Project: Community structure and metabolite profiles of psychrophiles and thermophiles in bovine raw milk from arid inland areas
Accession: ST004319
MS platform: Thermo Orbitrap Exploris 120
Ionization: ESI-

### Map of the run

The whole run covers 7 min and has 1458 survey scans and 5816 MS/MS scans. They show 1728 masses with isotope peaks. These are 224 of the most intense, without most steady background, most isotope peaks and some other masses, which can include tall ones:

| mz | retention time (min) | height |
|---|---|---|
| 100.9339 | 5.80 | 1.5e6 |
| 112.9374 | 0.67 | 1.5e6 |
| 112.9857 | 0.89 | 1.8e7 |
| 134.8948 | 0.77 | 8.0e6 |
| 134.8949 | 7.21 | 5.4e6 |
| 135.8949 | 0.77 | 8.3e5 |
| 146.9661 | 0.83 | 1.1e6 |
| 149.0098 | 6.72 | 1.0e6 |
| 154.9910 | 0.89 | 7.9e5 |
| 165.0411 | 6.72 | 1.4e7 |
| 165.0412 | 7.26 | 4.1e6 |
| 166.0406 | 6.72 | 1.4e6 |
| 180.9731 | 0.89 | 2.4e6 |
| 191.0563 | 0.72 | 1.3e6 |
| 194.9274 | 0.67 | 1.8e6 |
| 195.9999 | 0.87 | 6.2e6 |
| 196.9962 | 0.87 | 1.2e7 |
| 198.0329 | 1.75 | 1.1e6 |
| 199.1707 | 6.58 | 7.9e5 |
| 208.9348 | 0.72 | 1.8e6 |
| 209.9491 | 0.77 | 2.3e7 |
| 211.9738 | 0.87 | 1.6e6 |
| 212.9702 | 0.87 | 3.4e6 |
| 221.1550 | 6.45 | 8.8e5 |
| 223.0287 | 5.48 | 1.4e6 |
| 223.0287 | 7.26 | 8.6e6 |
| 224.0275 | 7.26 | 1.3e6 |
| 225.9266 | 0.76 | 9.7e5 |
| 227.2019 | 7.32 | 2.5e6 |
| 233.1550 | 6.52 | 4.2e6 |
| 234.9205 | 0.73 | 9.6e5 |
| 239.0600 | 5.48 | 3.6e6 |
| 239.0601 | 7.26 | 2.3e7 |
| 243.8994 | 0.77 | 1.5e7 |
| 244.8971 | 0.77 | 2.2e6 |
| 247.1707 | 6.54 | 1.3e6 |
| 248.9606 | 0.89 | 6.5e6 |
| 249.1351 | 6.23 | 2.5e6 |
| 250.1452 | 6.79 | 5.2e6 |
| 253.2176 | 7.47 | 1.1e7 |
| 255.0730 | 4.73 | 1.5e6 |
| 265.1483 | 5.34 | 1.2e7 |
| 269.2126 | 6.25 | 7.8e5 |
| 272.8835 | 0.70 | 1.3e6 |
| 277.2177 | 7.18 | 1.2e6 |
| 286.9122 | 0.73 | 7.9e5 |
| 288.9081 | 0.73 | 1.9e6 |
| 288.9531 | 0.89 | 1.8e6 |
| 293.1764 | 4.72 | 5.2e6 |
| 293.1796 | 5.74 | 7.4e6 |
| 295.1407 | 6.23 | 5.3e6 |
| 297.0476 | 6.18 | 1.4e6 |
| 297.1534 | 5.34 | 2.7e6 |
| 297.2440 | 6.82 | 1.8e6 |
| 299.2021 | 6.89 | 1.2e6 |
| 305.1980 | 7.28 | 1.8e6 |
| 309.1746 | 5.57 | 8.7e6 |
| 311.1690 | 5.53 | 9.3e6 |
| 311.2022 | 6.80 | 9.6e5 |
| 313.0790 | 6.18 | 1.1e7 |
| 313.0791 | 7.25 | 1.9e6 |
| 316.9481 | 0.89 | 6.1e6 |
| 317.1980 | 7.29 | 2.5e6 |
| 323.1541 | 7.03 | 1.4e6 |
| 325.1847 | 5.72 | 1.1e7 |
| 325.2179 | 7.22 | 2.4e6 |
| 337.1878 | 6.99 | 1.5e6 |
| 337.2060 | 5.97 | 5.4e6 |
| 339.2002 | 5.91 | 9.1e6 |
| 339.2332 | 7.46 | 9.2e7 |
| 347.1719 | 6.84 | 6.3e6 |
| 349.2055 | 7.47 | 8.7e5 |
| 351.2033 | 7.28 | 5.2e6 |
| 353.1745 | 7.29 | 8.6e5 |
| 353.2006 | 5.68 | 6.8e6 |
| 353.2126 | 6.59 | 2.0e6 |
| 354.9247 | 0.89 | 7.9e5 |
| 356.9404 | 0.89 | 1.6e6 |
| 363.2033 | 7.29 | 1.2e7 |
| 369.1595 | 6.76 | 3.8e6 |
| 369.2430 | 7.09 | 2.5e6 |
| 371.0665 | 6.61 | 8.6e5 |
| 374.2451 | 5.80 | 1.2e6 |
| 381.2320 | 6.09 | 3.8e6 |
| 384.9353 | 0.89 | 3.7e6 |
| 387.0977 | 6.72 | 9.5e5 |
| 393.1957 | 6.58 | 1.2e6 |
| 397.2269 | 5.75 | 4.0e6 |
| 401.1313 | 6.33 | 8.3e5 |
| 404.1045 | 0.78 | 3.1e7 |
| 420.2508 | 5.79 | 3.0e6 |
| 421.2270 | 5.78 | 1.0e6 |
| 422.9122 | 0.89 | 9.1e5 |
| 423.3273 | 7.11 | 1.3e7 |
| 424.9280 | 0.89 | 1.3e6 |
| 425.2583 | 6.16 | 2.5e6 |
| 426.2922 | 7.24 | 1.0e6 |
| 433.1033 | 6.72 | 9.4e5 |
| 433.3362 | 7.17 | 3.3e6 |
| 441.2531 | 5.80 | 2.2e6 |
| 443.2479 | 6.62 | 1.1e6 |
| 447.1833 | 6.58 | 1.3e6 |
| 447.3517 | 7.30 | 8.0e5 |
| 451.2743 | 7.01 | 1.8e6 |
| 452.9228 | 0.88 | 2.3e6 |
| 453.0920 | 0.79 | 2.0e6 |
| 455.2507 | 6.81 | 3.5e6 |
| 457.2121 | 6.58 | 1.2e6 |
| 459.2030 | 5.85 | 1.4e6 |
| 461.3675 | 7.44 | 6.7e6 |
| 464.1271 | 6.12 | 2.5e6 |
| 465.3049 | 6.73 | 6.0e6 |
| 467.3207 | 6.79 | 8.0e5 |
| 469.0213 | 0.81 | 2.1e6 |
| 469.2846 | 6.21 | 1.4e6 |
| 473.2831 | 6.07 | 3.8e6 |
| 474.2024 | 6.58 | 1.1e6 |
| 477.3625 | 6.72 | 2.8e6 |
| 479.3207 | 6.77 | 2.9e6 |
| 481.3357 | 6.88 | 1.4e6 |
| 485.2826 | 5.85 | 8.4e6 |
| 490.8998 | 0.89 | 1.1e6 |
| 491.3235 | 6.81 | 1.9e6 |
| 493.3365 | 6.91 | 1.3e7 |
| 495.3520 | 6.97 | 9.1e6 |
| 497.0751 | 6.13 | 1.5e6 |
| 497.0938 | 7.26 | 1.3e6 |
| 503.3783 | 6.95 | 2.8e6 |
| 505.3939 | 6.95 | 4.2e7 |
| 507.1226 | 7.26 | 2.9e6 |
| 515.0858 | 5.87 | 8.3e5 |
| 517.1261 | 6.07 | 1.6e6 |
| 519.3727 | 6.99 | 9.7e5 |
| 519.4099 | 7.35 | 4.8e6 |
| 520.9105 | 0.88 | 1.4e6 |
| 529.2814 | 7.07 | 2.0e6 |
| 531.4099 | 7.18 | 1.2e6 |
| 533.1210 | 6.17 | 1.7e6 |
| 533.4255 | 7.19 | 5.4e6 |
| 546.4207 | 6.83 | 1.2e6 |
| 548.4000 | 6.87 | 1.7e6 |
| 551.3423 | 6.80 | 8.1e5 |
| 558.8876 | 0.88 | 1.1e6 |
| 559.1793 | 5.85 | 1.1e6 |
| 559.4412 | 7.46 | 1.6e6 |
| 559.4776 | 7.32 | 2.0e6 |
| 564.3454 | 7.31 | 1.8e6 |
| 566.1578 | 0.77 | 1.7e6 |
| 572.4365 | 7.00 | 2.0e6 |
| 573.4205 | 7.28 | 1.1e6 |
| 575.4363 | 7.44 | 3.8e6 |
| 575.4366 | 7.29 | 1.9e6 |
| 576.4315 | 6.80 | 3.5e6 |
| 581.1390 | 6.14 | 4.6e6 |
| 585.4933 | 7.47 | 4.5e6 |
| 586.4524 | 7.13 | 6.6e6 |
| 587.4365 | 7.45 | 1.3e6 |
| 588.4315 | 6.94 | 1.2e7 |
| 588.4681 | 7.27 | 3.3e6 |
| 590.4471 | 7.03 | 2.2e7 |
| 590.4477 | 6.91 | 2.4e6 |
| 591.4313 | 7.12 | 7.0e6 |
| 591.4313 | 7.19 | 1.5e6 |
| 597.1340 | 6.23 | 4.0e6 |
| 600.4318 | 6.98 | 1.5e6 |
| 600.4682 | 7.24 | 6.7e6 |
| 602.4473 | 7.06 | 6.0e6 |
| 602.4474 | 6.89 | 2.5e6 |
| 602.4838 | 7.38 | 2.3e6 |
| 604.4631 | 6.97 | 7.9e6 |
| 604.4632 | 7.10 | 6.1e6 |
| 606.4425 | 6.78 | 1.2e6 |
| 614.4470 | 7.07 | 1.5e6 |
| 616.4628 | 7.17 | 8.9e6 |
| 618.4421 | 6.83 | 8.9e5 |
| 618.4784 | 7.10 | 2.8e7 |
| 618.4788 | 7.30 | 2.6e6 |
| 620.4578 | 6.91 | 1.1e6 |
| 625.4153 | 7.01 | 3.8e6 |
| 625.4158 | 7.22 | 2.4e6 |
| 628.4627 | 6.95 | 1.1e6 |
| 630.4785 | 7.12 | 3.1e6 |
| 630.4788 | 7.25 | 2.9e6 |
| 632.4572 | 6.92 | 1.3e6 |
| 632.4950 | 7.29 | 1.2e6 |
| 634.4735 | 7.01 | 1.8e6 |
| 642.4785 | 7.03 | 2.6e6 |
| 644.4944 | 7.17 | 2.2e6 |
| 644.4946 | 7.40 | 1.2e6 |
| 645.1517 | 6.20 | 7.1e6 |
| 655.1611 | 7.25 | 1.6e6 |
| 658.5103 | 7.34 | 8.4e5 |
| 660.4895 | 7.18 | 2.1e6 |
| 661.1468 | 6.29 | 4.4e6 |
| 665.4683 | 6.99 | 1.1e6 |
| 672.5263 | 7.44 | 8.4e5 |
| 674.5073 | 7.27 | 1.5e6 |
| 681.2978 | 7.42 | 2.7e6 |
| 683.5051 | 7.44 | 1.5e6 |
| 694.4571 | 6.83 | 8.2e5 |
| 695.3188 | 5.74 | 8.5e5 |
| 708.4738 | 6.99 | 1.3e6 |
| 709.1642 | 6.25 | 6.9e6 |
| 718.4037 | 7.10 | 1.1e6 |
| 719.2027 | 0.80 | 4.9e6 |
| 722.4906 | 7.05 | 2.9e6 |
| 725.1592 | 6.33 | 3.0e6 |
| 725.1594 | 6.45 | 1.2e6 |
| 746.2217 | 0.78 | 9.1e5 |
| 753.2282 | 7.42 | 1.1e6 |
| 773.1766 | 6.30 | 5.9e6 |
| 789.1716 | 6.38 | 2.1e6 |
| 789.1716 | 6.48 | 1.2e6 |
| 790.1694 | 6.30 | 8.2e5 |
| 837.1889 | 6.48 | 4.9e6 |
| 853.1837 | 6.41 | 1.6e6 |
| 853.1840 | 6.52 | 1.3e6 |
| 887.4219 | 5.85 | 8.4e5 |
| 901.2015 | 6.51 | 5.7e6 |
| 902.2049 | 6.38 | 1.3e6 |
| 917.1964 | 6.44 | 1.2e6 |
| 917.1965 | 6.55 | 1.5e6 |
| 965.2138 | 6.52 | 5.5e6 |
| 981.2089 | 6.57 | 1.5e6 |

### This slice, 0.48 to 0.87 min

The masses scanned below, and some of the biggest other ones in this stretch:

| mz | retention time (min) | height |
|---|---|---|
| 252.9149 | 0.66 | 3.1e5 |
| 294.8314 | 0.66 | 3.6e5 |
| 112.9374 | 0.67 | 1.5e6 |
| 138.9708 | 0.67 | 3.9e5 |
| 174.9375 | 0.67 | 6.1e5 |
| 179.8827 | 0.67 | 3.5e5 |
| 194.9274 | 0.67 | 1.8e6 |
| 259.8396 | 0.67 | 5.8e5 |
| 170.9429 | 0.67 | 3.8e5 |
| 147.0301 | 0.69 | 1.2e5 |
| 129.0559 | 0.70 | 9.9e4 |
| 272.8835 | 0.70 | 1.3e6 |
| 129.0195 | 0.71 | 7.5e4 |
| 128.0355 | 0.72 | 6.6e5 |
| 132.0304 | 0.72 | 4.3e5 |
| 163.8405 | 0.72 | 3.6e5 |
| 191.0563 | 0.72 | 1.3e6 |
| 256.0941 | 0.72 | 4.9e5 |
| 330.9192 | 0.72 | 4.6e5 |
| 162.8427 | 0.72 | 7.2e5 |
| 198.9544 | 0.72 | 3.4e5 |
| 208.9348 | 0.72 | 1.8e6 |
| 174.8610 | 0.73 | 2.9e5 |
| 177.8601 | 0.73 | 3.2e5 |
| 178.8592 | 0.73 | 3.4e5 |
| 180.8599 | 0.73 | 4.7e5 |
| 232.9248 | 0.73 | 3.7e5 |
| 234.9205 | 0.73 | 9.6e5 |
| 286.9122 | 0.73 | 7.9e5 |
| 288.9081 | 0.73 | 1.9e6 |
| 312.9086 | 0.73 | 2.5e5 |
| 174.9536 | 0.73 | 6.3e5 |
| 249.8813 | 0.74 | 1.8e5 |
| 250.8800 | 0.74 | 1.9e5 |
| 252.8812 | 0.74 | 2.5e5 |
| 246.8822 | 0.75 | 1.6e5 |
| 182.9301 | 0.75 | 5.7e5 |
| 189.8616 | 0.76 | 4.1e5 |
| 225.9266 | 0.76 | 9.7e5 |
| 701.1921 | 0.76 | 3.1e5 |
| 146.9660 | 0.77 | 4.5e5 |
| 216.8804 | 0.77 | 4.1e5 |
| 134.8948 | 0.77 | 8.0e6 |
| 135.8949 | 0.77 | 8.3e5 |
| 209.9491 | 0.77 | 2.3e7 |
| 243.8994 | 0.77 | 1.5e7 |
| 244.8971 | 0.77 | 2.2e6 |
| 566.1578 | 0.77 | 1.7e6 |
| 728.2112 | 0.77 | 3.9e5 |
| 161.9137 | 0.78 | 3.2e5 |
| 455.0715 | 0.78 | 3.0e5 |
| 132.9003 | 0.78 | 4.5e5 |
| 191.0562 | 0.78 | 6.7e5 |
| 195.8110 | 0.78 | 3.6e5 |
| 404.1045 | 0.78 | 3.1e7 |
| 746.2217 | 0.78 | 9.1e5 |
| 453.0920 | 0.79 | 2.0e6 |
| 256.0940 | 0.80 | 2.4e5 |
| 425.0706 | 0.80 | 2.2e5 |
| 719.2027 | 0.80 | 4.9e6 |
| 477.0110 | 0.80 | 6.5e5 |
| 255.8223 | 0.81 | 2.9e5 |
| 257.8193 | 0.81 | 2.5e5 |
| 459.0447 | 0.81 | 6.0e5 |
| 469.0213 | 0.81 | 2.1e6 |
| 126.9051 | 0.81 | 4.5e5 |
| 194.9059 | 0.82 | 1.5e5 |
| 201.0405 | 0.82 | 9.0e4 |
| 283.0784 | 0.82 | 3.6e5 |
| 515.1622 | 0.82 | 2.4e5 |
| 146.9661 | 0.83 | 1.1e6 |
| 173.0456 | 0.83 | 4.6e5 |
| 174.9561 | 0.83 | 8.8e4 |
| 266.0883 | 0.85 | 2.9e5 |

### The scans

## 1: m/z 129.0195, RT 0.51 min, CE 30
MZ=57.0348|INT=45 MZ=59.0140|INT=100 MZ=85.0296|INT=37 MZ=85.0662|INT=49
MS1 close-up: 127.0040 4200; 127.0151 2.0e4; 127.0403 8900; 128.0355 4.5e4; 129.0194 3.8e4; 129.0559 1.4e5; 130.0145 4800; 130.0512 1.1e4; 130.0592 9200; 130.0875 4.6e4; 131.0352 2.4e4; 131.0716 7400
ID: C5H5O4-; most likely C5H6O4 as [M-H]-. No structure assigned. (p = 0.98).
Fragment ions: m/z 85.0296 C4H5O2- (loss of CO2); m/z 59.0140 C2H3O2- (loss of C3H2O2); m/z 57.0348 C3H5O- (loss of C2O3)
Ranked candidates for C5H6O4 [M-H]-: 0.19 Itaconic acid, C=C(CC(=O)O)C(=O)O; 0.09 Acetylpyruvic acid, CC(=O)CC(=O)C(=O)O; 0.04 3-hydroxy-3-methyloxolane-2,5-dione, CC1(O)CC(=O)OC1=O; 0.04 O=C1CCC(C(=O)O)O1; 0.64 something else

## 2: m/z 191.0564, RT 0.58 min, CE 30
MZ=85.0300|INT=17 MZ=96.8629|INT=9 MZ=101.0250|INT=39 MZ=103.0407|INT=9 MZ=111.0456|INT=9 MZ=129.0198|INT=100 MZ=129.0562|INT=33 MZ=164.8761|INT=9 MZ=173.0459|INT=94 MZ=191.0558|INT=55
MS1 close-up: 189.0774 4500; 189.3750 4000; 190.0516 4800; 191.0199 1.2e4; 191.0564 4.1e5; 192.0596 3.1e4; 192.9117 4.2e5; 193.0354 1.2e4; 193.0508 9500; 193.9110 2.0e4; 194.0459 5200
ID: The ion is C7H11O6-. (p = 1.00).
Fragment ions: m/z 191.0558 C7H11O6- (precursor); m/z 173.0459 C7H9O5- (loss of H2O); m/z 129.0562 C6H9O3- (loss of CH2O3); m/z 129.0198 C5H5O4- (loss of C2H6O2); m/z 111.0456 C6H7O2- (loss of CH4O4); m/z 103.0407 C4H7O3- (loss of C3H4O3); m/z 101.0250 C4H5O3- (loss of C3H6O3); m/z 85.0300 C4H5O2-

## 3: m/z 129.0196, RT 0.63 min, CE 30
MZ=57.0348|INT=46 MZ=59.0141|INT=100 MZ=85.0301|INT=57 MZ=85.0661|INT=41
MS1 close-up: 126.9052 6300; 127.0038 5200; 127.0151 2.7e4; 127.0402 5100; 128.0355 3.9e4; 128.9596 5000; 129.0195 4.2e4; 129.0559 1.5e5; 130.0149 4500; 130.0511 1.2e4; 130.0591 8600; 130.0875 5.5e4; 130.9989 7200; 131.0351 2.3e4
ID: C5H5O4-; most likely C5H6O4 as [M-H]-. No structure assigned. (p = 0.98).
Fragment ions: m/z 85.0301 C4H5O2- (loss of CO2); m/z 59.0141 C2H3O2- (loss of C3H2O2); m/z 57.0348 C3H5O- (loss of C2O3)
Ranked candidates for C5H6O4 [M-H]-: 0.19 Itaconic acid, C=C(CC(=O)O)C(=O)O; 0.09 Acetylpyruvic acid, CC(=O)CC(=O)C(=O)O; 0.04 3-hydroxy-3-methyloxolane-2,5-dione, CC1(O)CC(=O)OC1=O; 0.04 O=C1CCC(C(=O)O)O1; 0.64 something else

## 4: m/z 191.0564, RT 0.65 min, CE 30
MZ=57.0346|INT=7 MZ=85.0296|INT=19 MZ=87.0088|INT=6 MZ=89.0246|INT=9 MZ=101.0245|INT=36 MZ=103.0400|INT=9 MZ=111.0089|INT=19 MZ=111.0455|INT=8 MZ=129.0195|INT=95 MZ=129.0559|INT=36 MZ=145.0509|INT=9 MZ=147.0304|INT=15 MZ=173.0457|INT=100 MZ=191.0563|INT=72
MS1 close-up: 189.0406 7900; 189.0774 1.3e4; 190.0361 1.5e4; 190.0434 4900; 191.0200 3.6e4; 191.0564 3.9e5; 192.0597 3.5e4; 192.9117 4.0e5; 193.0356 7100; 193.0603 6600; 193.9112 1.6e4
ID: The ion is C7H11O6-. (p = 1.00).
Fragment ions: m/z 191.0563 C7H11O6- (precursor); m/z 173.0457 C7H9O5- (loss of H2O); m/z 147.0304 C5H7O5- (loss of C2H4O); m/z 145.0509 C6H9O4- (loss of CH2O2); m/z 129.0559 C6H9O3- (loss of CH2O3); m/z 129.0195 C5H5O4- (loss of C2H6O2); m/z 111.0455 C6H7O2- (loss of CH4O4); m/z 111.0089 C5H3O3-; m/z 103.0400 C4H7O3- (loss of C3H4O3); m/z 101.0245 C4H5O3- (loss of C3H6O3); m/z 89.0246 C3H5O3-; m/z 87.0088 C3H3O3-; m/z 85.0296 C4H5O2-; m/z 57.0346 C3H5O-

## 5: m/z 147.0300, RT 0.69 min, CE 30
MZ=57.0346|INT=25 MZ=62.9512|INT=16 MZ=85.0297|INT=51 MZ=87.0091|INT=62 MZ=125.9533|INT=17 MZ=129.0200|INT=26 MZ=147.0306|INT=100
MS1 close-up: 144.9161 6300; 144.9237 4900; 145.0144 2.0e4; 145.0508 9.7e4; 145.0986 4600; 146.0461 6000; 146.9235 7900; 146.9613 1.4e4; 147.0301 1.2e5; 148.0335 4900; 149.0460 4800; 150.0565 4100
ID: Comes out with scan 4, whose fragments include this mass, so it may be a piece broken off in the ion source. Without that clue: The ion is C5H7O5-. (p = 1.00).
Fragment ions: m/z 147.0306 C5H7O5- (precursor); m/z 129.0200 C5H5O4- (loss of H2O); m/z 87.0091 C3H3O3- (loss of C2H4O2); m/z 85.0297 C4H5O2- (loss of CH2O3); m/z 57.0346 C3H5O- (loss of C2H2O4)

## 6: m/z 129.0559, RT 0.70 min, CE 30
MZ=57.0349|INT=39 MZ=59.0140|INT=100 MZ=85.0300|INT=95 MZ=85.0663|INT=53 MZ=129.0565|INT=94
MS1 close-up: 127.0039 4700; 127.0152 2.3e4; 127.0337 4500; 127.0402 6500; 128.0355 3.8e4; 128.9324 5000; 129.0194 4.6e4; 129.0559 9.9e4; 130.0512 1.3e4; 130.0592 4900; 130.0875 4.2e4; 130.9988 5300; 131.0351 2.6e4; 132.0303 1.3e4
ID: The ion is C6H9O3-. (p = 1.00).
Fragment ions: m/z 129.0565 C6H9O3- (precursor); m/z 85.0663 C5H9O- (loss of CO2); m/z 85.0300 C4H5O2- (loss of C2H4O); m/z 59.0140 C2H3O2- (loss of C4H6O); m/z 57.0349 C3H5O- (loss of C3H4O2)

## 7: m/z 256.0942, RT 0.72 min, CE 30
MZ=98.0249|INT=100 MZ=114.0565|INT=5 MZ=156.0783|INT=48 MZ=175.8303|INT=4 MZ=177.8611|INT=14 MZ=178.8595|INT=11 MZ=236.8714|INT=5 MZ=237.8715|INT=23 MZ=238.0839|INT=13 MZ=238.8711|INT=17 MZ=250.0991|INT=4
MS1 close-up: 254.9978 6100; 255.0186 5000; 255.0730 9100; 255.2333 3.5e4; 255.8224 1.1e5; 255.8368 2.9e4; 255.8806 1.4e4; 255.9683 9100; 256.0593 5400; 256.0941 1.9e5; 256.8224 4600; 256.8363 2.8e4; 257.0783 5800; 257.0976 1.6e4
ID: C10H14N3O5-; most likely C10H15N3O5 as [M-H]-. No structure assigned. (p = 0.73) The spectrum may be mixed.
Fragment ions: m/z 238.0839 C10H12N3O4- (loss of H2O); m/z 156.0783 C6H10N3O2-; m/z 114.0565 C5H8NO2-; m/z 98.0249 C4H4NO2-

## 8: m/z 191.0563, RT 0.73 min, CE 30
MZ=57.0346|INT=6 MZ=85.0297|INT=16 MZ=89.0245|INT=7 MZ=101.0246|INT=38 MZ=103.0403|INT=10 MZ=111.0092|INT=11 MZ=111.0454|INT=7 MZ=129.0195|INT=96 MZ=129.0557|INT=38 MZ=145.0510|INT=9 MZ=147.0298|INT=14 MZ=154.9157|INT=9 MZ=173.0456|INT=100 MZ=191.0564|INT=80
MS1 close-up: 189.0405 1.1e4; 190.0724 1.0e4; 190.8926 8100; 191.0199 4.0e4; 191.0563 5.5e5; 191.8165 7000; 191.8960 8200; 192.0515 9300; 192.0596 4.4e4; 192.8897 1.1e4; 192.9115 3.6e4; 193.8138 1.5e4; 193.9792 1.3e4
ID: The ion is C7H11O6-. (p = 1.00).
Fragment ions: m/z 191.0564 C7H11O6- (precursor); m/z 173.0456 C7H9O5- (loss of H2O); m/z 147.0298 C5H7O5- (loss of C2H4O); m/z 145.0510 C6H9O4- (loss of CH2O2); m/z 129.0557 C6H9O3- (loss of CH2O3); m/z 129.0195 C5H5O4- (loss of C2H6O2); m/z 111.0454 C6H7O2- (loss of CH4O4); m/z 111.0092 C5H3O3-; m/z 103.0403 C4H7O3- (loss of C3H4O3); m/z 101.0246 C4H5O3- (loss of C3H6O3); m/z 89.0245 C3H5O3-; m/z 85.0297 C4H5O2-; m/z 57.0346 C3H5O-

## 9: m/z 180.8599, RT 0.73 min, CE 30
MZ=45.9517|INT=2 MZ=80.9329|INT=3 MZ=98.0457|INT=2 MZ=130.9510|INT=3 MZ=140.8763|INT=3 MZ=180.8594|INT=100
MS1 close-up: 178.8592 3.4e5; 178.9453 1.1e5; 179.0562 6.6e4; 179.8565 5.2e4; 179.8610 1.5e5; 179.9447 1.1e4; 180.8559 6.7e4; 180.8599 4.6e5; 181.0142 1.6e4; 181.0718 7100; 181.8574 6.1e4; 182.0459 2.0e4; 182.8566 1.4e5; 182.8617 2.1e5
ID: Likely inorganic or metal-containing ion. (p = 0.65)

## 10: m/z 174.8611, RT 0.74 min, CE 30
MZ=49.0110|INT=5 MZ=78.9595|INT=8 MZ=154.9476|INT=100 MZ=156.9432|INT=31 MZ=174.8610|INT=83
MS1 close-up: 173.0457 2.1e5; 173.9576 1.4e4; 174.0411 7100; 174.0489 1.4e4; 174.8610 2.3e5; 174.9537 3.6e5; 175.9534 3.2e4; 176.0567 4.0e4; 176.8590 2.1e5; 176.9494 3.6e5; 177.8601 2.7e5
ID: Likely inorganic or metal-containing ion. (p = 0.80) The spectrum may be mixed.

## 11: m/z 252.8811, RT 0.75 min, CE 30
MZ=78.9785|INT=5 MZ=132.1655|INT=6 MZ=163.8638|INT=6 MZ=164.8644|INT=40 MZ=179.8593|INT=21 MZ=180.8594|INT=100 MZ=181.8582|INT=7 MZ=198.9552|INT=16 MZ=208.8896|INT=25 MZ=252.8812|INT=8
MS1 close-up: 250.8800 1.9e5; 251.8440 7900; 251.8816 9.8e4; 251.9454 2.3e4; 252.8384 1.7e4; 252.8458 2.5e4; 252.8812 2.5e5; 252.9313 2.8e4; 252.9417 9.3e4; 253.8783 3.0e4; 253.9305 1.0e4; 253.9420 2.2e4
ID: Likely inorganic or metal-containing ion. (p = 0.80)

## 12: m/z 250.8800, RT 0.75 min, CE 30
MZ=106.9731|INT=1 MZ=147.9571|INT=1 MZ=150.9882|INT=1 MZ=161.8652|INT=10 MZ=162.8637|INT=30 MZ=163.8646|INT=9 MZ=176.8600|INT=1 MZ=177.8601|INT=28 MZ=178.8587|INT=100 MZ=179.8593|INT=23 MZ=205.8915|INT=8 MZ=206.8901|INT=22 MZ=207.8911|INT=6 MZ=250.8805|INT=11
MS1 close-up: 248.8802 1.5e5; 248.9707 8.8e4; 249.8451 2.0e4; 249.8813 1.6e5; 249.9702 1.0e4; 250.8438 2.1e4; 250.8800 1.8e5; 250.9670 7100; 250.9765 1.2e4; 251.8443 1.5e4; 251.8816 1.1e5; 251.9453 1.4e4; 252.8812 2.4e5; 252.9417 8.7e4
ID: Likely inorganic or metal-containing ion. (p = 0.65)

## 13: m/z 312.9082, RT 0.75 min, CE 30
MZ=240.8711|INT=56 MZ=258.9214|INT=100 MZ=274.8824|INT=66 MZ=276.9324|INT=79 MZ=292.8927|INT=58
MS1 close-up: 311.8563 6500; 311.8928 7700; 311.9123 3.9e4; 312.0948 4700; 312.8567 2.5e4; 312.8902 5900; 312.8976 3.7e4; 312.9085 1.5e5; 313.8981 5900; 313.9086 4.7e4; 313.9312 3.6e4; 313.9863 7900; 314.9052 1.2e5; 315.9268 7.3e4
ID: Likely inorganic or metal-containing ion. (p = 0.80)

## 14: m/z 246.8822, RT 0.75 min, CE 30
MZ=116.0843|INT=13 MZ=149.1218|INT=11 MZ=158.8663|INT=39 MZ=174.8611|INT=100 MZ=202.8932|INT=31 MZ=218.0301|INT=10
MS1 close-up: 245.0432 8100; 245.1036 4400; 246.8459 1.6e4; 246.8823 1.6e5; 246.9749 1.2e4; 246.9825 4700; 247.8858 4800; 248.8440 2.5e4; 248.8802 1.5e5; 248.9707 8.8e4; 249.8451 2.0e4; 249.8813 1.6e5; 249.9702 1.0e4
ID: Likely inorganic or metal-containing ion. (p = 0.65)

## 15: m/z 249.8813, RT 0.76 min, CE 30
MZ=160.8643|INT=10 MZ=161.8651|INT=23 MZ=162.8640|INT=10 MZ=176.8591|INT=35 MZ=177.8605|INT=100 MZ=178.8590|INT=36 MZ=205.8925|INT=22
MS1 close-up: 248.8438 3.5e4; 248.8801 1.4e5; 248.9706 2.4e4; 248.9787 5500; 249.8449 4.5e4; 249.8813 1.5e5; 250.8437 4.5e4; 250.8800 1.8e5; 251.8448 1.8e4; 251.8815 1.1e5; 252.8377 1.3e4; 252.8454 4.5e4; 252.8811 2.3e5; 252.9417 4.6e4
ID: Likely inorganic or metal-containing ion. (p = 0.65)

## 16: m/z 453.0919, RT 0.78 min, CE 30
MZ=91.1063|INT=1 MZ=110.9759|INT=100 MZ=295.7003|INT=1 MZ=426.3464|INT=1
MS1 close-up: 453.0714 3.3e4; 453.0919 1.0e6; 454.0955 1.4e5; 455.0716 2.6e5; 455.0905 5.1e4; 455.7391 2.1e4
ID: Likely inorganic or metal-containing ion. (p = 0.65)

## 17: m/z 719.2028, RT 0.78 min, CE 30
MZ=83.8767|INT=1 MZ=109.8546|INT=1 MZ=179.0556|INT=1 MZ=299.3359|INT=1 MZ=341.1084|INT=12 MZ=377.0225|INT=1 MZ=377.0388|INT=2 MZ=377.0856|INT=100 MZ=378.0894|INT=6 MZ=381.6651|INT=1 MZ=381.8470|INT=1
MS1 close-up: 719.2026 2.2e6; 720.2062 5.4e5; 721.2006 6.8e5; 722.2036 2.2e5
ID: Candidate ion formulas, none certain: C24H44ClO22-, score 0.45. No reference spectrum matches.

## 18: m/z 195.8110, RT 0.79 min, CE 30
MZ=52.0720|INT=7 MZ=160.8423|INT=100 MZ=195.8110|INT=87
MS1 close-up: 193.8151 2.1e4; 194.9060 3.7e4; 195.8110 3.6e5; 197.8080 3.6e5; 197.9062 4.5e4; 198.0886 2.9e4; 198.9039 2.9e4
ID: Likely inorganic or metal-containing ion. This scan alone may not settle the call. (p = 0.78)

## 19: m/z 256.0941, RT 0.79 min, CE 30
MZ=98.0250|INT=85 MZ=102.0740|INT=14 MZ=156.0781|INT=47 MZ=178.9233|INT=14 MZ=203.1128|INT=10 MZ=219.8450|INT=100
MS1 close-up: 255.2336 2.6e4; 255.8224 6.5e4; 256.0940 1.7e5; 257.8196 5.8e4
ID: Tentative composition C10H14N3O5-. This scan alone may not settle the call.

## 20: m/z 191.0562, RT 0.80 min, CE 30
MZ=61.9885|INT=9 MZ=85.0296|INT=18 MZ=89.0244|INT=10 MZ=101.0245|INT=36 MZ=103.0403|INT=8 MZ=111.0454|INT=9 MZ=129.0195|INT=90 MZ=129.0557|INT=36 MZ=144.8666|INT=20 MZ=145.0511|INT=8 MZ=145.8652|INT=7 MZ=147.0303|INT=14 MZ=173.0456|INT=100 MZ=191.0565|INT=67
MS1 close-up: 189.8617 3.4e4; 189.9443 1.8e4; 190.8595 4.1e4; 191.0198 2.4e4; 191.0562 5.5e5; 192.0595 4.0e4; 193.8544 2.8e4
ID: The ion is C7H11O6-. (p = 1.00).
Fragment ions: m/z 191.0565 C7H11O6- (precursor); m/z 173.0456 C7H9O5- (loss of H2O); m/z 147.0303 C5H7O5- (loss of C2H4O); m/z 145.0511 C6H9O4- (loss of CH2O2); m/z 129.0557 C6H9O3- (loss of CH2O3); m/z 129.0195 C5H5O4- (loss of C2H6O2); m/z 111.0454 C6H7O2- (loss of CH4O4); m/z 103.0403 C4H7O3- (loss of C3H4O3); m/z 101.0245 C4H5O3- (loss of C3H6O3); m/z 89.0244 C3H5O3-; m/z 85.0296 C4H5O2-

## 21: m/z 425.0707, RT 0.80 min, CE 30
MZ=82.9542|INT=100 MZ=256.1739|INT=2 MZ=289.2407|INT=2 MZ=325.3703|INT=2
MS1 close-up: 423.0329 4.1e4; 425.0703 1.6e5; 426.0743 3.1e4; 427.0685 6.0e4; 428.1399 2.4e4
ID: Likely inorganic or metal-containing ion. (p = 0.65)

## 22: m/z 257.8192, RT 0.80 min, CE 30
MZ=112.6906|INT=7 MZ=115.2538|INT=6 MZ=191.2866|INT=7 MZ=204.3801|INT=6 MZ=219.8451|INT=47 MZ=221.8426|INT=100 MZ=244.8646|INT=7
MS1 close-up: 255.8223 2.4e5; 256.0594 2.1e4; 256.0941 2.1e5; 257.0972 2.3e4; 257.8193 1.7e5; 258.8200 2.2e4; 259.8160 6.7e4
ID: Likely inorganic or metal-containing ion. This scan alone may not settle the call. (p = 0.78)

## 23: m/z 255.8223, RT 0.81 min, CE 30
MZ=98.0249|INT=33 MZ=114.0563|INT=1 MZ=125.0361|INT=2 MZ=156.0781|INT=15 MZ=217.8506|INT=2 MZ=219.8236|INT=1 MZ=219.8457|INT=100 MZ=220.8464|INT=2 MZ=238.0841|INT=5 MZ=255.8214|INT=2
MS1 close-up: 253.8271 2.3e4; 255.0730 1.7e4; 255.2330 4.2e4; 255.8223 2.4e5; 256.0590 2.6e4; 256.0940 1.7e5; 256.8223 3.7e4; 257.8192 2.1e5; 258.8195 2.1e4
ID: Neutral losses: HCl to 219.8457. No confident formula. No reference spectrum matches. The spectrum may be mixed.

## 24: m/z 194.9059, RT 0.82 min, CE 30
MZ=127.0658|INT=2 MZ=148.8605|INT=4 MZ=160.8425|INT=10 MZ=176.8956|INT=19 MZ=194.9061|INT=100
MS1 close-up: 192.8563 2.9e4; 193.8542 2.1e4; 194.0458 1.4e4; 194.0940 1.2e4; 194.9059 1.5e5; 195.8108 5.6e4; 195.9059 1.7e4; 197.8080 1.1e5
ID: Likely inorganic or metal-containing ion. (p = 0.65)

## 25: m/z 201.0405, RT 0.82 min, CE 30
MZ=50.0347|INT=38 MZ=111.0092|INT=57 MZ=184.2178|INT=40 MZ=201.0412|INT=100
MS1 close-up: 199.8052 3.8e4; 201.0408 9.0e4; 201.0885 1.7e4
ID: Tentative composition C8H9O6-.

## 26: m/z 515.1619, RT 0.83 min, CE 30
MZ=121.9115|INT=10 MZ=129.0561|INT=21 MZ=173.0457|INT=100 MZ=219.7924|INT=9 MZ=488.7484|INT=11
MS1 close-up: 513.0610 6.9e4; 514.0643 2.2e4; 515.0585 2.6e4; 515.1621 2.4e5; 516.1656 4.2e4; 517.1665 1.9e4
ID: Candidate ion formulas, none certain: C19H31O16-, score 0.51. If C19H31O16-: fragments: 173.0457 C7H9O5-, 129.0561 C6H9O3-. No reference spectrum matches.

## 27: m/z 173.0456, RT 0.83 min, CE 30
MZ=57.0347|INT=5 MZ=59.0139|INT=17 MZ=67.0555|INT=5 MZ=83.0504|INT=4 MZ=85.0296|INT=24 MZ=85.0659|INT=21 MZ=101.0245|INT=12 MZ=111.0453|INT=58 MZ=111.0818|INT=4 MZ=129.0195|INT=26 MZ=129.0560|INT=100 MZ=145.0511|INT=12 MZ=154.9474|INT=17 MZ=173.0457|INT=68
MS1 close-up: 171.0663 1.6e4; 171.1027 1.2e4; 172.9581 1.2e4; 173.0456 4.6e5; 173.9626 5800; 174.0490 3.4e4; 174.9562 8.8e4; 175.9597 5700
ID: The ion is C7H9O5-. (p = 1.00).
Fragment ions: m/z 173.0457 C7H9O5- (precursor); m/z 145.0511 C6H9O4- (loss of CO); m/z 129.0560 C6H9O3- (loss of CO2); m/z 129.0195 C5H5O4- (loss of C2H4O); m/z 111.0453 C6H7O2- (loss of CH2O3); m/z 101.0245 C4H5O3- (loss of C3H4O2); m/z 85.0659 C5H9O- (loss of C2O4); m/z 85.0296 C4H5O2- (loss of C3H4O3); m/z 83.0504 C5H7O- (loss of C2H2O4); m/z 67.0555 C5H7-; m/z 59.0139 C2H3O2-; m/z 57.0347 C3H5O-

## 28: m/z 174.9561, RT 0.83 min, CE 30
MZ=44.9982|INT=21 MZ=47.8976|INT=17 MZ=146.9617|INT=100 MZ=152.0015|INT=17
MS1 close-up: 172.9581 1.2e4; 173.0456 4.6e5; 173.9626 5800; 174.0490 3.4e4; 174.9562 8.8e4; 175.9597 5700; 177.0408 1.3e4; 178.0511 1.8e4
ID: Likely inorganic or metal-containing ion. (p = 0.65)

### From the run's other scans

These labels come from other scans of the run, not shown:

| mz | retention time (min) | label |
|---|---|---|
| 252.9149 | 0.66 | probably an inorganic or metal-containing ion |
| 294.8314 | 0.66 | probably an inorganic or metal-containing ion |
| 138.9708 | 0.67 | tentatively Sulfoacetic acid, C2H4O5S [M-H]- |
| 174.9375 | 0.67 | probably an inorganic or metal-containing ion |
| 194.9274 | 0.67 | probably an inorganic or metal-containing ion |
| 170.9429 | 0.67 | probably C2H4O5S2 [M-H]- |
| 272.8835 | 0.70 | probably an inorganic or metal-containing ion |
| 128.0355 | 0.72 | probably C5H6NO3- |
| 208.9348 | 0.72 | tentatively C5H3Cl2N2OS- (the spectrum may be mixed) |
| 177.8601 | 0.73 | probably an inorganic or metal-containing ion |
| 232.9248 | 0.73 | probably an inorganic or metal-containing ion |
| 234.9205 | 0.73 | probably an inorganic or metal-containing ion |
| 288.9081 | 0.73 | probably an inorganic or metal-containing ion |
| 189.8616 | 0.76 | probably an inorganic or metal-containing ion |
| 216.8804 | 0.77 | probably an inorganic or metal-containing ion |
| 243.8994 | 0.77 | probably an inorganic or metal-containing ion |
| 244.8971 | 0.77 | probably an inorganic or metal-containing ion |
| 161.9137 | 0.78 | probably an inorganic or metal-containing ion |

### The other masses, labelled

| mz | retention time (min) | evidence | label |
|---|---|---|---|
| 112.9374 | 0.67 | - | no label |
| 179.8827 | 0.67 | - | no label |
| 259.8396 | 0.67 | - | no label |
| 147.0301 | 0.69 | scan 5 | C5H7O5- |
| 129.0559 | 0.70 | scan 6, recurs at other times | C6H9O3- (perhaps background, or a peak's tail) |
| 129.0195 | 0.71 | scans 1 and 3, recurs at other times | probably C5H6O4 [M-H]- (perhaps background, or a peak's tail) |
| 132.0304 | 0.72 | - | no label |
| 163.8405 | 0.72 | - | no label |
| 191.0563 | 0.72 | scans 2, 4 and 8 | C7H11O6- |
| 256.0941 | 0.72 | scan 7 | probably C10H15N3O5 [M-H]- (the spectrum may be mixed) |
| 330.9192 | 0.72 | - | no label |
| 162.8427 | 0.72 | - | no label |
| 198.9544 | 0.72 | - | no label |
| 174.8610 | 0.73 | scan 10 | probably an inorganic or metal-containing ion |
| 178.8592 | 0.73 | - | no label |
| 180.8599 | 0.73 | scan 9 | probably an inorganic or metal-containing ion |
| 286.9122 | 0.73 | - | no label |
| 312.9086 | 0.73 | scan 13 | probably an inorganic or metal-containing ion |
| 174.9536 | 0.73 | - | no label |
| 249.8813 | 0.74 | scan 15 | probably an inorganic or metal-containing ion |
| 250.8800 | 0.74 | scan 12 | probably an inorganic or metal-containing ion |
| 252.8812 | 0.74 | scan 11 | probably an inorganic or metal-containing ion |
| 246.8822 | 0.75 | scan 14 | probably an inorganic or metal-containing ion |
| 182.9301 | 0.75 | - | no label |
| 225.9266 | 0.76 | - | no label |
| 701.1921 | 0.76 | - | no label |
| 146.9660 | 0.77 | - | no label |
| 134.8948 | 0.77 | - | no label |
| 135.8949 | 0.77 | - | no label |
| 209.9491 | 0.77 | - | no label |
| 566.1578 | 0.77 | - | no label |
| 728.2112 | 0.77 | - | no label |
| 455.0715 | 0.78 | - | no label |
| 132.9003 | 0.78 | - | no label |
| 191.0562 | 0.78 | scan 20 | C7H11O6- |
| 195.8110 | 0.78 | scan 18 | probably an inorganic or metal-containing ion |
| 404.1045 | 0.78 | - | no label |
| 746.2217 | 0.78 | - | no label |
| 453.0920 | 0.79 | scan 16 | probably an inorganic or metal-containing ion |
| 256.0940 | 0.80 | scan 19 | tentatively C10H14N3O5- |
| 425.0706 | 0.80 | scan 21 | probably an inorganic or metal-containing ion |
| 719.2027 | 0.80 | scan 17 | no label |
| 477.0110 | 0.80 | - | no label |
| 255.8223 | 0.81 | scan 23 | no label |
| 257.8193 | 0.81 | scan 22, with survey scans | probably an isotope peak of 255.8223 |
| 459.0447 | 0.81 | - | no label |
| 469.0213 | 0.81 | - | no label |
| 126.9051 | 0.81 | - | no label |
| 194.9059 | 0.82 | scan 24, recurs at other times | probably an inorganic or metal-containing ion (perhaps background, or a peak's tail) |
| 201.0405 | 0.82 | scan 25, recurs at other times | tentatively C8H9O6- (perhaps background, or a peak's tail) |
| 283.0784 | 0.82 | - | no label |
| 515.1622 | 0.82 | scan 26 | no label |
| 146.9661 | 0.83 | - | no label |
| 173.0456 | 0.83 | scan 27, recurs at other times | C7H9O5- (perhaps background, or a peak's tail) |
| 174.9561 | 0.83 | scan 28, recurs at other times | probably an inorganic or metal-containing ion (perhaps background, or a peak's tail) |
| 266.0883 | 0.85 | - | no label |